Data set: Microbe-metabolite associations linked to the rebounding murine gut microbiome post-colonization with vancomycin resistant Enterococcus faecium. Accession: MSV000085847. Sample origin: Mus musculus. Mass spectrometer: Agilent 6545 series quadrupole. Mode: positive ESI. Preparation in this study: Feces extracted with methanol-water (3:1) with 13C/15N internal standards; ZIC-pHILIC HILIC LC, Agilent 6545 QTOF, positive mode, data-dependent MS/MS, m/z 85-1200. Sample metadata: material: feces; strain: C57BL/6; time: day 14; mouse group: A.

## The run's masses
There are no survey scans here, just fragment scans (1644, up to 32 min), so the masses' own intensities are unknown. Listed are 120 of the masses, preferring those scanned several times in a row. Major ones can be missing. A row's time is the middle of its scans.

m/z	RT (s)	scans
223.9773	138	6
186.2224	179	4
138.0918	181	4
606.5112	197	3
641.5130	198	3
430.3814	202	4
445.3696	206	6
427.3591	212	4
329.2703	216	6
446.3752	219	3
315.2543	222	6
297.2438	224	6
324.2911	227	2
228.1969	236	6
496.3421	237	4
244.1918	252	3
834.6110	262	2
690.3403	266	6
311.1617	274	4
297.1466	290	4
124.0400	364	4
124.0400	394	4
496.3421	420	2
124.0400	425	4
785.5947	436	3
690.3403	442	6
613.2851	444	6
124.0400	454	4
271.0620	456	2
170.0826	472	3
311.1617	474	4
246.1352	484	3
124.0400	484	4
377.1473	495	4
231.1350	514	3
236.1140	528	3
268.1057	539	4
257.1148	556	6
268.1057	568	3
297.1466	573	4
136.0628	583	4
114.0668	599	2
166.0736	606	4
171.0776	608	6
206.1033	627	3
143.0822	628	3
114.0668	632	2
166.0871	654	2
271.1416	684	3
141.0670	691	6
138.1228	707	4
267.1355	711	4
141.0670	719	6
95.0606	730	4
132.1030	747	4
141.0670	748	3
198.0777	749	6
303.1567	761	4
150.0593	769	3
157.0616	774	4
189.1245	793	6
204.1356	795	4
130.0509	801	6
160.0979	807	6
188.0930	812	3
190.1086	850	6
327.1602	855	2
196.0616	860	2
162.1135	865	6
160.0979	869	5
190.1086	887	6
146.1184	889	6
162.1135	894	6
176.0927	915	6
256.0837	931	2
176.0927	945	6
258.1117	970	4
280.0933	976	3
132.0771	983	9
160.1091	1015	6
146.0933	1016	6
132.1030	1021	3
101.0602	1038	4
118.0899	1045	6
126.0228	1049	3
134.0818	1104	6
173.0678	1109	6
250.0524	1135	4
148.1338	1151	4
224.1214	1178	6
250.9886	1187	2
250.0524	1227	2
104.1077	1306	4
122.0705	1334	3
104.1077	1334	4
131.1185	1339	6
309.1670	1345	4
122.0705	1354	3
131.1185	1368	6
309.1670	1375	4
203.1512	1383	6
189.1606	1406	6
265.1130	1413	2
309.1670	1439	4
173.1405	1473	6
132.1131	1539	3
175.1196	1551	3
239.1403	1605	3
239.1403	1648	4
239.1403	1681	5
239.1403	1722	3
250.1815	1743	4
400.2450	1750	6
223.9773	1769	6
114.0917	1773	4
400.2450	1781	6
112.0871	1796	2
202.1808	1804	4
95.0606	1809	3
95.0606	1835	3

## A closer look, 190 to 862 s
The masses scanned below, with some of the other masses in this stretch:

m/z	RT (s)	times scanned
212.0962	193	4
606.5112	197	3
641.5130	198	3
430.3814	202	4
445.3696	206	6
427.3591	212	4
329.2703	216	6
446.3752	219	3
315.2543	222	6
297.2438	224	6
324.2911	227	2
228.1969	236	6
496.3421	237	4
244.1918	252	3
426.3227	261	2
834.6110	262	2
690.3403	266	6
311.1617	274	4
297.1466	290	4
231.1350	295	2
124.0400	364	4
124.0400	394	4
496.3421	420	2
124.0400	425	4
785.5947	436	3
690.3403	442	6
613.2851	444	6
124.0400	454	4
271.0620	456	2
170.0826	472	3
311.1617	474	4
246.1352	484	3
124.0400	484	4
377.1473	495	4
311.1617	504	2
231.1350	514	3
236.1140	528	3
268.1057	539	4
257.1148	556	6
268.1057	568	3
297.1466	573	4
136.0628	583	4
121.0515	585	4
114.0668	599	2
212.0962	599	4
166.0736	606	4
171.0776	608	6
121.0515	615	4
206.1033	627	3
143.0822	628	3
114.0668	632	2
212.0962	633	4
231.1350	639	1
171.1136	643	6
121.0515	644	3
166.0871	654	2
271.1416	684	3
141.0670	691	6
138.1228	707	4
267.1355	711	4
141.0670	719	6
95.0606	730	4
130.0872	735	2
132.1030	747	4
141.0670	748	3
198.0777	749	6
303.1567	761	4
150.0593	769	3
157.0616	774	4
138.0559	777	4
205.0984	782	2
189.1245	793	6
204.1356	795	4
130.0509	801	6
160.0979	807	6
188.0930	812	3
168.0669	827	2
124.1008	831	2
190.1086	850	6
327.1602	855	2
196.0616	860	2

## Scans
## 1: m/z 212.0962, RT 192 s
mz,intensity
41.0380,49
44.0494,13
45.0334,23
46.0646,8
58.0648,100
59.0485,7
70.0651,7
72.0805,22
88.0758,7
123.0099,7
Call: Likely C[N+](C)(CCO)CCCS(=O)(=O)[O-] (C7H18NO4S, [M]+). Class: Organic sulfonic acids and derivatives.
Candidates for C7H17NO4S [M]+, with the chance of each: 0.81 C[N+](C)(CCO)CCCS(=O)(=O)[O-]; 0.19 not listed
Peak formulas, by exact mass: 41.0380 = C3H5+; 44.0494 = C2H6N+ (loss of C5H12O4S); 45.0334 = C2H5O+ (loss of C5H13NO3S); 46.0646 = C2H8N+ (loss of C5H10O4S); 58.0648 = C3H8N+ dimethyliminium; 59.0485 = C3H7O+ (loss of C4H11NO3S); 70.0651 = C4H8N+; 72.0805 = C4H10N+ (loss of C3H8O4S); 88.0758 = C4H10NO+ (loss of C3H8O3S); 123.0099 = C3H7O3S+ (loss of C4H11NO)

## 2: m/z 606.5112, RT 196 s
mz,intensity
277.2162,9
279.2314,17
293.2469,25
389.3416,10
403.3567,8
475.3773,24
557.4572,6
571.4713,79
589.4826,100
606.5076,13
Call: Ion formula C37H68NO5+; adduct and structure open.
Peak formulas, by exact mass: 277.2162 = C18H29O2+; 279.2314 = C18H31O2+; 293.2469 = C19H33O2+; 389.3416 = C26H45O2+; 403.3567 = C27H47O2+; 475.3773 = C30H51O4+ (loss of C7H17NO); 557.4572 = C36H61O4+; 571.4713 = C37H63O4+ (loss of H2O + NH3); 589.4826 = C37H65O5+ (loss of NH3); 606.5076 = precursor

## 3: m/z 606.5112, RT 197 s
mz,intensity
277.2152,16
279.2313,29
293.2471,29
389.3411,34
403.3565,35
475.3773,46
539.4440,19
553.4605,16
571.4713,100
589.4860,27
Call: Ion C37H68NO5+, likely [M+NH4]+ of C37H64O5; structure open.
Peak formulas, by exact mass: 277.2152 = C18H29O2+; 279.2313 = C18H31O2+; 293.2471 = C19H33O2+; 389.3411 = C26H45O2+; 403.3565 = C27H47O2+; 475.3773 = C30H51O4+ (loss of C7H17NO); 539.4440 = C36H59O3+; 553.4605 = C37H61O3+ (loss of 2 H2O + NH3); 571.4713 = C37H63O4+ (loss of H2O + NH3)

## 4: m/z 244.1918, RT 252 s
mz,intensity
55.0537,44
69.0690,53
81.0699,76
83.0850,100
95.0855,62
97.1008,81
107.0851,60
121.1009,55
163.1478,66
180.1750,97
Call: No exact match. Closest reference: Brassylic acid, O=C(O)CCCCCCCCCCCC(=O)O ([M+H]+ 245.1747), shifted by -0.9840 (+HN -O). Ion C13H26NO3+, neutral C13H25NO3. Likely change: O replaced by NH (such as acid to amide). The link is tentative.
Peak formulas, by exact mass: 55.0537 = C4H7+ (loss of C9H19NO3); 69.0690 = C5H9+ (loss of C8H17NO3); 81.0699 = C6H9+ (loss of C7H17NO3); 83.0850 = C6H11+ (loss of C7H15NO3); 95.0855 = C7H11+ (loss of C6H15NO3); 97.1008 = C7H13+ (loss of C6H13NO3); 107.0851 = C8H11+; 121.1009 = C9H13+; 163.1478 = C12H19+; 180.1750 = C12H22N+ (loss of CH2O2 + H2O)

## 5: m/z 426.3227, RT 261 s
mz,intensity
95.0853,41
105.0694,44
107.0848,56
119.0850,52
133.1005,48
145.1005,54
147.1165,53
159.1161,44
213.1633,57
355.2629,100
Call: Level 2: cholic acid | C24H40O5 | [M+NH4]+ | OC(=O)CCC(C)C1CCC2C3C(O)CC4CC(O)CCC4(C)C3CC(O)C12C Stereochemistry is not determined. (Steroids and steroid derivatives).
Peak formulas, by exact mass: 95.0853 = C7H11+; 105.0694 = C8H9+; 107.0848 = C8H11+; 119.0850 = C9H11+; 133.1005 = C10H13+; 145.1005 = C11H13+; 147.1165 = C11H15+; 159.1161 = C12H15+; 213.1633 = C16H21+; 355.2629 = C24H35O2+

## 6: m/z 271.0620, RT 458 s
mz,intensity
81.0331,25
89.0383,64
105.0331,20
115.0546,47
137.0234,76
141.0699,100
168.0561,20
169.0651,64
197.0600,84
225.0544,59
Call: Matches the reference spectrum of 7,3',4'-Trihydroxyflavone. Formula C15H10O5, ion [M+H]+, structure O=c1cc(-c2ccc(O)c(O)c2)oc2cc(O)ccc12. Alternative with the same formula: sulfuretin (O=C1C(=Cc2ccc(O)c(O)c2)Oc2cc(O)ccc21). Belongs to Phenylpropanoids and polyketides / Flavonoids.
Peak formulas, by exact mass: 81.0331 = C5H5O+ (loss of C10H6O4); 89.0383 = C7H5+ (loss of C8H6O5); 105.0331 = C7H5O+ (loss of C8H6O4); 115.0546 = C9H7+ (loss of C6H4O5); 137.0234 = C7H5O3+ (loss of C8H6O2); 141.0699 = C11H9+ (loss of C4H2O5); 168.0561 = C12H8O+•; 169.0651 = C12H9O+ (loss of C3H2O4); 197.0600 = C13H9O2+ (loss of C2H2O3); 225.0544 = C14H9O3+ (loss of CH2O2)

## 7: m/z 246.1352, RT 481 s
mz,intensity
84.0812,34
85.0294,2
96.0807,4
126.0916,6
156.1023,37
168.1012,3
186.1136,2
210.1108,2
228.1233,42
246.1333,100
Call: Ion formula C11H20NO5+; adduct and structure open.
Peak formulas, by exact mass: 84.0812 = C5H10N+ (loss of C6H10O5); 96.0807 = C6H10N+ (loss of C5H10O5); 126.0916 = C7H12NO+ (loss of C4H8O4); 156.1023 = C8H14NO2+ (loss of C3H6O3); 168.1012 = C9H14NO2+ (loss of C2H6O3); 228.1233 = C11H18NO4+ (loss of H2O); 246.1333 = precursor

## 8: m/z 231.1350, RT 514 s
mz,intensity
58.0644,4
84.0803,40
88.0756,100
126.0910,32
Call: Ion C10H19N2O4+, likely [M+H]+ of C10H18N2O4; structure open. Class: Carboxylic acids and derivatives.
Peak formulas, by exact mass: 58.0644 = C3H8N+ (loss of C7H11NO4); 84.0803 = C5H10N+ (loss of C5H9NO4); 88.0756 = C4H10NO+ (loss of C6H9NO3); 126.0910 = C7H12NO+ (loss of C3H7NO3)

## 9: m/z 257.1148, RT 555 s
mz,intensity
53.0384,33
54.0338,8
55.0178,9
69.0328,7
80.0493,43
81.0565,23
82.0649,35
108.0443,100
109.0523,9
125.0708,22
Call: Ion formula C11H17N2O5+; adduct and structure open.
Candidates for C11H16N2O5 [M+H]+, with the chance of each: 0.48 1-(beta-Ribofuranosyl)-1,4-dihydronicotinamide, NC(=O)C1=CN(C2OC(CO)C(O)C2O)C=CC1; 0.52 not listed
Peak formulas, by exact mass: 53.0384 = C4H5+; 54.0338 = C3H4N+; 55.0178 = C3H3O+; 69.0328 = C4H5O+ (loss of C7H12N2O4); 80.0493 = C5H6N+ (loss of C6H11NO5); 82.0649 = C5H8N+ (loss of C6H9NO5); 108.0443 = C6H6NO+ (loss of C5H11NO4); 125.0708 = C6H9N2O+ (loss of C5H8O4)

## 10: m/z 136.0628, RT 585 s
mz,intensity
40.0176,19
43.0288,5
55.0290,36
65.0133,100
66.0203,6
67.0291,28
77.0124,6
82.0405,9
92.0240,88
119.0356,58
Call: Level 2: Adenine | C5H5N5 | [M+H]+ | Nc1ncnc2[nH]cnc12. Class: Imidazopyrimidines.
Peak formulas, by exact mass: 40.0176 = C2H2N+ (loss of C3H4N4); 55.0290 = C2H3N2+ (loss of C3H3N3); 65.0133 = C3HN2+ (loss of C2H5N3); 67.0291 = C3H3N2+ (loss of C2H3N3); 77.0124 = C4HN2+ (loss of CH5N3); 82.0405 = C3H4N3+ (loss of C2H2N2); 92.0240 = C4H2N3+ (loss of CH4N2); 119.0356 = C5H3N4+ (loss of NH3)

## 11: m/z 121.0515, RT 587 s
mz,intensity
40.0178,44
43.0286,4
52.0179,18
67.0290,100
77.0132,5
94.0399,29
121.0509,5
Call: C5H4N4, seen as [M+H]+. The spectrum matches Purine, c1ncc2nc[nH]c2n1 (MSI level 2). Class: Imidazopyrimidines.
Peak formulas, by exact mass: 40.0178 = C2H2N+ (loss of C3H3N3); 52.0179 = C3H2N+ (loss of C2H3N3); 67.0290 = C3H3N2+ (loss of C2H2N2); 94.0399 = C4H4N3+ (loss of HCN); 121.0509 = precursor

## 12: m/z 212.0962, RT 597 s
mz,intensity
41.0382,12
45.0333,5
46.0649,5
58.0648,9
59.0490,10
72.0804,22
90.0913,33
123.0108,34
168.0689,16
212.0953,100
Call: Ion formula C7H18NO4S+; adduct and structure open. Class: Organic sulfonic acids and derivatives.
Peak formulas, by exact mass: 41.0382 = C3H5+; 45.0333 = C2H5O+ (loss of C5H13NO3S); 46.0649 = C2H8N+ (loss of C5H10O4S); 58.0648 = C3H8N+ (loss of C4H10O4S); 59.0490 = C3H7O+ (loss of C4H11NO3S); 72.0804 = C4H10N+ (loss of C3H8O4S); 90.0913 = C4H12NO+ (loss of C3H6O3S); 123.0108 = C3H7O3S+ (loss of C4H11NO); 168.0689 = C5H14NO3S+ (loss of C2H4O); 212.0953 = precursor

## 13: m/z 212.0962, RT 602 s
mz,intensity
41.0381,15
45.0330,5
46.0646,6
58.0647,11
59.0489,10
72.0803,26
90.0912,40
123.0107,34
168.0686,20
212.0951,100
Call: Ion formula C7H18NO4S+; adduct and structure open. Class: Organic sulfonic acids and derivatives.
Peak formulas, by exact mass: 41.0381 = C3H5+; 45.0330 = C2H5O+ (loss of C5H13NO3S); 46.0646 = C2H8N+ (loss of C5H10O4S); 58.0647 = C3H8N+ (loss of C4H10O4S); 59.0489 = C3H7O+ (loss of C4H11NO3S); 72.0803 = C4H10N+ (loss of C3H8O4S); 90.0912 = C4H12NO+ (loss of C3H6O3S); 123.0107 = C3H7O3S+ (loss of C4H11NO); 168.0686 = C5H14NO3S+ (loss of C2H4O); 212.0951 = precursor

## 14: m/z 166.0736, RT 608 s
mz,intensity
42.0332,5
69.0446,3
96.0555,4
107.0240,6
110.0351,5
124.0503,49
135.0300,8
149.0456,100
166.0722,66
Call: [M+H]+ of 7-MeG (C6H7N5O); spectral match. Cn1cnc2[nH]c(=N)nc(O)c21. Class: Organoheterocyclic compounds > Imidazopyrimidines.
Peak formulas, by exact mass: 42.0332 = C2H4N+ (loss of C4H4N4O); 69.0446 = C3H5N2+ (loss of C3H3N3O); 96.0555 = C4H6N3+ (loss of C2H2N2O); 107.0240 = C5H3N2O+ (loss of CH5N3); 124.0503 = C5H6N3O+ (loss of CH2N2); 149.0456 = C6H5N4O+ (loss of NH3); 166.0722 = precursor

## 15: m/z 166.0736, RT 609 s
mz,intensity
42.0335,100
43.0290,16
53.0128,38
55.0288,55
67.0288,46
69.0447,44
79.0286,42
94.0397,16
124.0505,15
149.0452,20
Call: Ion C6H8N5O+, likely [M+H]+ of C6H7N5O; structure open. Class: Imidazopyrimidines.
Candidates for C6H7N5O [M+H]+, with the chance of each: 0.27 7-MeG, Cn1cnc2nc(N)nc(O)c21; 0.22 9-Methylguanine, Cn1cnc2c(O)nc(N)nc21; 0.51 not listed
Peak formulas, by exact mass: 42.0335 = C2H4N+ (loss of C4H4N4O); 53.0128 = C2HN2+ (loss of C4H7N3O); 55.0288 = C2H3N2+ (loss of C4H5N3O); 67.0288 = C3H3N2+ (loss of C3H5N3O); 69.0447 = C3H5N2+ (loss of C3H3N3O); 79.0286 = C4H3N2+ (loss of C2H5N3O); 94.0397 = C4H4N3+ (loss of C2H4N2O); 124.0505 = C5H6N3O+ (loss of CH2N2); 149.0452 = C6H5N4O+ (loss of NH3)

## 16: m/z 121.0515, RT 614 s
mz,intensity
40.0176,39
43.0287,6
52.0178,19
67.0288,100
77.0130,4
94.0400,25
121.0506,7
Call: Level 2: Purine | C5H4N4 | [M+H]+ | c1ncnc2[nH]cnc12. Belongs to Organoheterocyclic compounds > Imidazopyrimidines.
Peak formulas, by exact mass: 40.0176 = C2H2N+ (loss of C3H3N3); 52.0178 = C3H2N+ (loss of C2H3N3); 67.0288 = C3H3N2+ (loss of C2H2N2); 94.0400 = C4H4N3+ (loss of HCN); 121.0506 = precursor

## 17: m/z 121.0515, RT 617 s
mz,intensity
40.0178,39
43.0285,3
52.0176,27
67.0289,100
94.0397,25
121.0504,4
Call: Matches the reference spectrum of Purine. Formula C5H4N4, ion [M+H]+, structure c1ncc2nc[nH]c2n1. Class: Organoheterocyclic compounds > Imidazopyrimidines.
Peak formulas, by exact mass: 40.0178 = C2H2N+ (loss of C3H3N3); 52.0176 = C3H2N+ (loss of C2H3N3); 67.0289 = C3H3N2+ (loss of C2H2N2); 94.0397 = C4H4N3+ (loss of HCN); 121.0504 = precursor

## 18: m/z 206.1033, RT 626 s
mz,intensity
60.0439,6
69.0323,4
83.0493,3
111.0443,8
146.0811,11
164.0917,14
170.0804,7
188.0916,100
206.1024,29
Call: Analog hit: swainsonine | OC1CN2CCCC(O)C2C1O | [M+H]+ | delta +31.9898 | +O2. Formula C8H15NO5, [M+H]+. Reads as two more oxygens. Treat the relationship as a lead only.
Peak formulas, by exact mass: 60.0439 = C2H6NO+ (loss of C6H10O4); 111.0443 = C6H7O2+; 170.0804 = C8H12NO3+ (loss of 2 H2O); 188.0916 = C8H14NO4+ (loss of H2O); 206.1024 = precursor

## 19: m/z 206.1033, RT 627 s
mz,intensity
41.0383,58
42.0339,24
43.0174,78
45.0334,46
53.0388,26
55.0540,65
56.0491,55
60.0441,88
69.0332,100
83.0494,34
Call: Ion formula C8H16NO5+; adduct and structure open. Class: Organooxygen compounds.
Peak formulas, by exact mass: 41.0383 = C3H5+ (loss of C5H11NO5); 42.0339 = C2H4N+ (loss of C6H12O5); 43.0174 = C2H3O+ (loss of C6H13NO4); 45.0334 = C2H5O+ (loss of C6H11NO4); 53.0388 = C4H5+ (loss of C4H11NO5); 55.0540 = C4H7+ (loss of C4H9NO5); 56.0491 = C3H6N+ (loss of C5H10O5); 60.0441 = C2H6NO+ (loss of C6H10O4); 69.0332 = C4H5O+ (loss of C4H11NO4); 83.0494 = C5H7O+ (loss of C3H9NO4)

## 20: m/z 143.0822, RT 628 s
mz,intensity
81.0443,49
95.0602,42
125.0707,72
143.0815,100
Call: Ion C6H11N2O2+, likely [M+H]+ of C6H10N2O2; structure open.
Peak formulas, by exact mass: 81.0443 = C4H5N2+ (loss of C2H6O2); 95.0602 = C5H7N2+ (loss of CH4O2); 125.0707 = C6H9N2O+ (loss of H2O); 143.0815 = precursor

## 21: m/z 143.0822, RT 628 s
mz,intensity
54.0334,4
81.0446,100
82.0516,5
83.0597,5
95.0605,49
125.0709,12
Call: Ion formula C6H11N2O2+; adduct and structure open.
Peak formulas, by exact mass: 81.0446 = C4H5N2+ (loss of C2H6O2); 83.0597 = C4H7N2+ (loss of C2H4O2); 95.0605 = C5H7N2+ (loss of CH4O2); 125.0709 = C6H9N2O+ (loss of H2O)

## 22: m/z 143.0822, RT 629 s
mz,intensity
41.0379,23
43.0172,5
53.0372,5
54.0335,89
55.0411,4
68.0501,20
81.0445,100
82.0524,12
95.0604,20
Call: Ion formula C6H11N2O2+; adduct and structure open. Class: Azoles.
Peak formulas, by exact mass: 41.0379 = C3H5+ (loss of C3H6N2O2); 43.0172 = C2H3O+ (loss of C4H8N2O); 54.0335 = C3H4N+ (loss of C3H7NO2); 68.0501 = C4H6N+ (loss of C2H5NO2); 81.0445 = C4H5N2+ (loss of C2H6O2); 95.0604 = C5H7N2+ (loss of CH4O2)

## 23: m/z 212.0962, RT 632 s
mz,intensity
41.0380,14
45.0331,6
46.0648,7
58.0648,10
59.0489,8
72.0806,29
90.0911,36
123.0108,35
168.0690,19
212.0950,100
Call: Ion formula C7H18NO4S+; adduct and structure open. Class: Organic sulfonic acids and derivatives.
Peak formulas, by exact mass: 41.0380 = C3H5+; 45.0331 = C2H5O+ (loss of C5H13NO3S); 46.0648 = C2H8N+ (loss of C5H10O4S); 58.0648 = C3H8N+ (loss of C4H10O4S); 59.0489 = C3H7O+ (loss of C4H11NO3S); 72.0806 = C4H10N+ (loss of C3H8O4S); 90.0911 = C4H12NO+ (loss of C3H6O3S); 123.0108 = C3H7O3S+ (loss of C4H11NO); 168.0690 = C5H14NO3S+ (loss of C2H4O); 212.0950 = precursor

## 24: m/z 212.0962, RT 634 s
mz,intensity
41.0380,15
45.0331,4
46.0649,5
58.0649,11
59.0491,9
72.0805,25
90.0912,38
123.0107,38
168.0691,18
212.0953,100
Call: Ion formula C7H18NO4S+; adduct and structure open. Class: Organic sulfonic acids and derivatives.
Peak formulas, by exact mass: 41.0380 = C3H5+; 45.0331 = C2H5O+ (loss of C5H13NO3S); 46.0649 = C2H8N+ (loss of C5H10O4S); 58.0649 = C3H8N+ (loss of C4H10O4S); 59.0491 = C3H7O+ (loss of C4H11NO3S); 72.0805 = C4H10N+ (loss of C3H8O4S); 90.0912 = C4H12NO+ (loss of C3H6O3S); 123.0107 = C3H7O3S+ (loss of C4H11NO); 168.0691 = C5H14NO3S+ (loss of C2H4O); 212.0953 = precursor

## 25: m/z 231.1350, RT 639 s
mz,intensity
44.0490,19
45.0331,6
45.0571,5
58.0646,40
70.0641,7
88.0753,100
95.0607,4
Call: Ion C10H19N2O4+, likely [M+H]+ of C10H18N2O4; structure open. Class: Carboxylic acids and derivatives.
Peak formulas, by exact mass: 44.0490 = C2H6N+ (loss of C8H13NO4); 45.0331 = C2H5O+ (loss of C8H14N2O3); 58.0646 = C3H8N+ (loss of C7H11NO4); 70.0641 = C4H8N+ (loss of C6H11NO4); 88.0753 = C4H10NO+ (loss of C6H9NO3); 95.0607 = C5H7N2+ (loss of C5H12O4)

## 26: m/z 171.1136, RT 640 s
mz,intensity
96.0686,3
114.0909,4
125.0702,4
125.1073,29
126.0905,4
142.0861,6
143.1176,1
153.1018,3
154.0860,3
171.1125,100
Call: Ion formula C8H15N2O2+; adduct and structure open. Class: Carboxylic acids and derivatives.
Candidates for C8H14N2O2 [M+H]+, with the chance of each: 0.08 O=C(O)C1CC2CCCNC2N1; 0.03 O=C(O)C1CN2CCCC2CN1; 0.89 not listed
Peak formulas, by exact mass: 114.0909 = C6H12NO+ (loss of C2H3NO); 125.0702 = C6H9N2O+ (loss of C2H6O); 125.1073 = C7H13N2+ (loss of CH2O2); 126.0905 = C7H12NO+ (loss of CH3NO); 142.0861 = C7H12NO2+ (loss of CH3N); 143.1176 = C7H15N2O+ (loss of CO); 153.1018 = C8H13N2O+ (loss of H2O); 154.0860 = C8H12NO2+ (loss of NH3); 171.1125 = precursor

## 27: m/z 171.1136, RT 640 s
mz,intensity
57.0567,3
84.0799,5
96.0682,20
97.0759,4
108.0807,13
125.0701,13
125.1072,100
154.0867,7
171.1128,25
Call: Ion C8H15N2O2+, likely [M+H]+ of C8H14N2O2; structure open. Class: Carboxylic acids and derivatives.
Peak formulas, by exact mass: 84.0799 = C5H10N+ (loss of C3H5NO2); 108.0807 = C7H10N+ (loss of CH5NO2); 125.0701 = C6H9N2O+ (loss of C2H6O); 125.1072 = C7H13N2+ (loss of CH2O2); 154.0867 = C8H12NO2+ (loss of NH3); 171.1128 = precursor

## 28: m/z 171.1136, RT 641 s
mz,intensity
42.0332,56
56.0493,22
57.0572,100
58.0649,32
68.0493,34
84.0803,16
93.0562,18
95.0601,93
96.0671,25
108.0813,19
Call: Ion formula C8H15N2O2+; adduct and structure open.
Peak formulas, by exact mass: 42.0332 = C2H4N+ (loss of C6H11NO2); 56.0493 = C3H6N+ (loss of C5H9NO2); 58.0649 = C3H8N+ (loss of C5H7NO2); 68.0493 = C4H6N+ (loss of C4H9NO2); 84.0803 = C5H10N+ (loss of C3H5NO2); 93.0562 = C6H7N+•; 95.0601 = C5H7N2+ (loss of C3H8O2); 108.0813 = C7H10N+ (loss of CH5NO2)

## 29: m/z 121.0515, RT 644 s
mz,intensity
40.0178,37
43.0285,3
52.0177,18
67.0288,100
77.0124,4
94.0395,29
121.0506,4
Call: Purine, C5H4N4, [M+H]+, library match (level 2). SMILES c1ncc2nc[nH]c2n1 No standard was run, so an isomer is possible. (Organoheterocyclic compounds / Imidazopyrimidines).
Peak formulas, by exact mass: 40.0178 = C2H2N+ (loss of C3H3N3); 52.0177 = C3H2N+ (loss of C2H3N3); 67.0288 = C3H3N2+ (loss of C2H2N2); 94.0395 = C4H4N3+ (loss of HCN); 121.0506 = precursor

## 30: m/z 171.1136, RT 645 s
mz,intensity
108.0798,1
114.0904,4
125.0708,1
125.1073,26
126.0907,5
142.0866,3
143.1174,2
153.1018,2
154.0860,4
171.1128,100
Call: Ion formula C8H15N2O2+; adduct and structure open. Class: Carboxylic acids and derivatives.
Peak formulas, by exact mass: 108.0798 = C7H10N+ (loss of CH5NO2); 114.0904 = C6H12NO+ (loss of C2H3NO); 125.0708 = C6H9N2O+ (loss of C2H6O); 125.1073 = C7H13N2+ (loss of CH2O2); 126.0907 = C7H12NO+ (loss of CH3NO); 142.0866 = C7H12NO2+ (loss of CH3N); 143.1174 = C7H15N2O+ (loss of CO); 153.1018 = C8H13N2O+ (loss of H2O); 154.0860 = C8H12NO2+ (loss of NH3); 171.1128 = precursor

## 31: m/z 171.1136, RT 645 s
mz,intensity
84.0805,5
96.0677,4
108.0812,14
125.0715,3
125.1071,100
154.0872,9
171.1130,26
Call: Ion C8H15N2O2+, likely [M+H]+ of C8H14N2O2; structure open. Class: Carboxylic acids and derivatives.
Peak formulas, by exact mass: 84.0805 = C5H10N+ (loss of C3H5NO2); 108.0812 = C7H10N+ (loss of CH5NO2); 125.1071 = C7H13N2+ (loss of CH2O2); 171.1130 = precursor

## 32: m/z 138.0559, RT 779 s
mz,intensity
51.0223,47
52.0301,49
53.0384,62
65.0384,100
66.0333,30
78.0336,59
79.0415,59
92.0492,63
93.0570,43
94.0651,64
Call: Ion formula C7H8NO2+; adduct and structure open. Class: Pyridines and derivatives.
Peak formulas, by exact mass: 51.0223 = C4H3+ (loss of C3H5NO2); 53.0384 = C4H5+ (loss of C3H3NO2); 65.0384 = C5H5+ (loss of C2H3NO2); 66.0333 = C4H4N+ (loss of C3H4O2); 78.0336 = C5H4N+ (loss of C2H4O2); 79.0415 = C5H5N+•; 92.0492 = C6H6N+ (loss of CH2O2); 93.0570 = C6H7N+•; 94.0651 = C6H8N+ (loss of CO2)

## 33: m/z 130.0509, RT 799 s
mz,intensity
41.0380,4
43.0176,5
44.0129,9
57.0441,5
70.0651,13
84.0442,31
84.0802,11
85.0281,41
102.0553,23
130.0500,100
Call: Ion formula C5H8NO3+; adduct and structure open.
Peak formulas, by exact mass: 41.0380 = C3H5+ (loss of C2H3NO3); 43.0176 = C2H3O+ (loss of C3H5NO2); 44.0129 = CH2NO+ (loss of C4H6O2); 84.0442 = C4H6NO+ (loss of CH2O2); 85.0281 = C4H5O2+ (loss of CH3NO); 102.0553 = C4H8NO2+ (loss of CO); 130.0500 = precursor

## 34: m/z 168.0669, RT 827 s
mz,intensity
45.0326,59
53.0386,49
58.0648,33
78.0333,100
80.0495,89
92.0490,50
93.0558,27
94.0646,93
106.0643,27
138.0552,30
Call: Ion formula C8H10NO3+; adduct and structure open.
Peak formulas, by exact mass: 45.0326 = C2H5O+ (loss of C6H5NO2); 53.0386 = C4H5+ (loss of C4H5NO3); 78.0333 = C5H4N+ (loss of C3H6O3); 80.0495 = C5H6N+ (loss of C3H4O3); 92.0490 = C6H6N+ (loss of C2H4O3); 94.0646 = C6H8N+ (loss of C2H2O3); 106.0643 = C7H8N+ (loss of CH2O3); 138.0552 = C7H8NO2+ (loss of CH2O)

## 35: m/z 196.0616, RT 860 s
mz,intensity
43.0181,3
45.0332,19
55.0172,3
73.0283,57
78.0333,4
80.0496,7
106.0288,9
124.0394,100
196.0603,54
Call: Ion formula C9H10NO4+; adduct and structure open. Class: Pyridines and derivatives.
Peak formulas, by exact mass: 45.0332 = C2H5O+ (loss of C7H5NO3); 73.0283 = C3H5O2+ (loss of C6H5NO2); 78.0333 = C5H4N+ (loss of C4H6O4); 80.0496 = C5H6N+ (loss of C4H4O4); 106.0288 = C6H4NO+ (loss of C3H6O3); 124.0394 = C6H6NO2+ (loss of C3H4O2); 196.0603 = precursor

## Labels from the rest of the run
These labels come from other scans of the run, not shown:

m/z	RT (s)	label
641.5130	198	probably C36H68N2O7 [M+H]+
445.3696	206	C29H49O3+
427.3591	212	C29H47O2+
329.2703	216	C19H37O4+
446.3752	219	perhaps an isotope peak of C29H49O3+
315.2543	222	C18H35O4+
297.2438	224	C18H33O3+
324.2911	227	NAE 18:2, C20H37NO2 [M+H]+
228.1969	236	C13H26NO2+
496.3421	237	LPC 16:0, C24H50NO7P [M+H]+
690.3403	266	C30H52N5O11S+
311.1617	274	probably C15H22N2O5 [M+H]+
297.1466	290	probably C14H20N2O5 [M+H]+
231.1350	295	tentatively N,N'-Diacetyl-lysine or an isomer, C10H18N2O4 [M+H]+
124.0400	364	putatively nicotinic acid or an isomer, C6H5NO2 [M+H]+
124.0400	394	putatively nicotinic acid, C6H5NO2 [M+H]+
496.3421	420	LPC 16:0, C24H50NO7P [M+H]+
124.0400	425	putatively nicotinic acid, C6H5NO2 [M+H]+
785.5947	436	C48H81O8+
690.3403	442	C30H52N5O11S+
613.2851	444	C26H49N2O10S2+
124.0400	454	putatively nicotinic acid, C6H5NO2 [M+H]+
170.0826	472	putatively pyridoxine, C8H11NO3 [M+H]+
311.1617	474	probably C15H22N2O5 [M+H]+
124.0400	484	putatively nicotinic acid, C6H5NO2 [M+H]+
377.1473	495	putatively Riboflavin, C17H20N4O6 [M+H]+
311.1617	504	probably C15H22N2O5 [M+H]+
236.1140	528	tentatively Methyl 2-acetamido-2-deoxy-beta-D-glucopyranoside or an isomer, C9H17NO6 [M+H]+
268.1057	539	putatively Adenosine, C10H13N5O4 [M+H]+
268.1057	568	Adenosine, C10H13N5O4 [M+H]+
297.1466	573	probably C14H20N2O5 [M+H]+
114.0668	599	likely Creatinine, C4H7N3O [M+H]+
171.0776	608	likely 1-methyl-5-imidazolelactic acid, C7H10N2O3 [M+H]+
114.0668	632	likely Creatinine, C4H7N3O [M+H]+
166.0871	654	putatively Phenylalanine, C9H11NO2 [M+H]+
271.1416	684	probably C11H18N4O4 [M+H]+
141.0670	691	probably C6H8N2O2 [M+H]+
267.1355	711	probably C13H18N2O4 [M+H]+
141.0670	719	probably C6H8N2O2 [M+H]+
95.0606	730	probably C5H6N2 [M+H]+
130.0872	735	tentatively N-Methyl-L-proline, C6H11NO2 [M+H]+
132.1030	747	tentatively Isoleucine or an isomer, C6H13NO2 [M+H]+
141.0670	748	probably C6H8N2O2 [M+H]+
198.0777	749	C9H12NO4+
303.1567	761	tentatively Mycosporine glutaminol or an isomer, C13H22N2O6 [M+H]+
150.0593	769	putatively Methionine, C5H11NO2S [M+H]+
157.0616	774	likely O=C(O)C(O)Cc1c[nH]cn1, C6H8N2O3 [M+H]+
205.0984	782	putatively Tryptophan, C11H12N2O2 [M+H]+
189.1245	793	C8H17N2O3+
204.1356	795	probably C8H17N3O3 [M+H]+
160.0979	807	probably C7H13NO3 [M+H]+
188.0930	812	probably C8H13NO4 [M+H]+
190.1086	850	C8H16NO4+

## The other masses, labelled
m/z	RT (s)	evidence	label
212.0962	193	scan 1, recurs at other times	likely C[N+](C)(CCO)CCCS(=O)(=O)[O-], C7H18NO4S [M]+, usually a lab contaminant (perhaps background, or a peak's tail)
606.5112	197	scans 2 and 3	probably C37H64O5 [M+NH4]+
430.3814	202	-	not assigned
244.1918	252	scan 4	probably C13H25NO3 [M+H]+
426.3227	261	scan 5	putatively cholic acid, C24H40O5 [M+NH4]+
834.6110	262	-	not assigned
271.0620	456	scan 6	putatively 7,3',4'-Trihydroxyflavone or an isomer, C15H10O5 [M+H]+
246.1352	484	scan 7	C11H20NO5+
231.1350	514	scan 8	probably C10H18N2O4 [M+H]+
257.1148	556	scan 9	C11H17N2O5+
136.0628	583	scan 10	putatively Adenine, C5H5N5 [M+H]+
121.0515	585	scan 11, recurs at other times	putatively Purine, C5H4N4 [M+H]+ (perhaps background, or a peak's tail)
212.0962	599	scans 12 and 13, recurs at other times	C7H18NO4S+ (perhaps background, or a peak's tail)
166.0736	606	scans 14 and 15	putatively 7-MeG, C6H7N5O [M+H]+
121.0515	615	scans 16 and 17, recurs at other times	putatively Purine, C5H4N4 [M+H]+ (perhaps background, or a peak's tail)
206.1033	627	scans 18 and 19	probably C8H15NO5 [M+H]+
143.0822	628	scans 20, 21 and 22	probably C6H10N2O2 [M+H]+
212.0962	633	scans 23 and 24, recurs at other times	C7H18NO4S+ (perhaps background, or a peak's tail)
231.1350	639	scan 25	probably C10H18N2O4 [M+H]+
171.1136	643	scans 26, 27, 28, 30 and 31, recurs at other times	probably C8H14N2O2 [M+H]+ (perhaps background, or a peak's tail)
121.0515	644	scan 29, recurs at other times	putatively Purine, C5H4N4 [M+H]+ (perhaps background, or a peak's tail)
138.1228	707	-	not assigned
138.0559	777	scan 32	C7H8NO2+
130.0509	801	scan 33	C5H8NO3+
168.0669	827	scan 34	C8H10NO3+
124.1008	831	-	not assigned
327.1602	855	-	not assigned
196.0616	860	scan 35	C9H10NO4+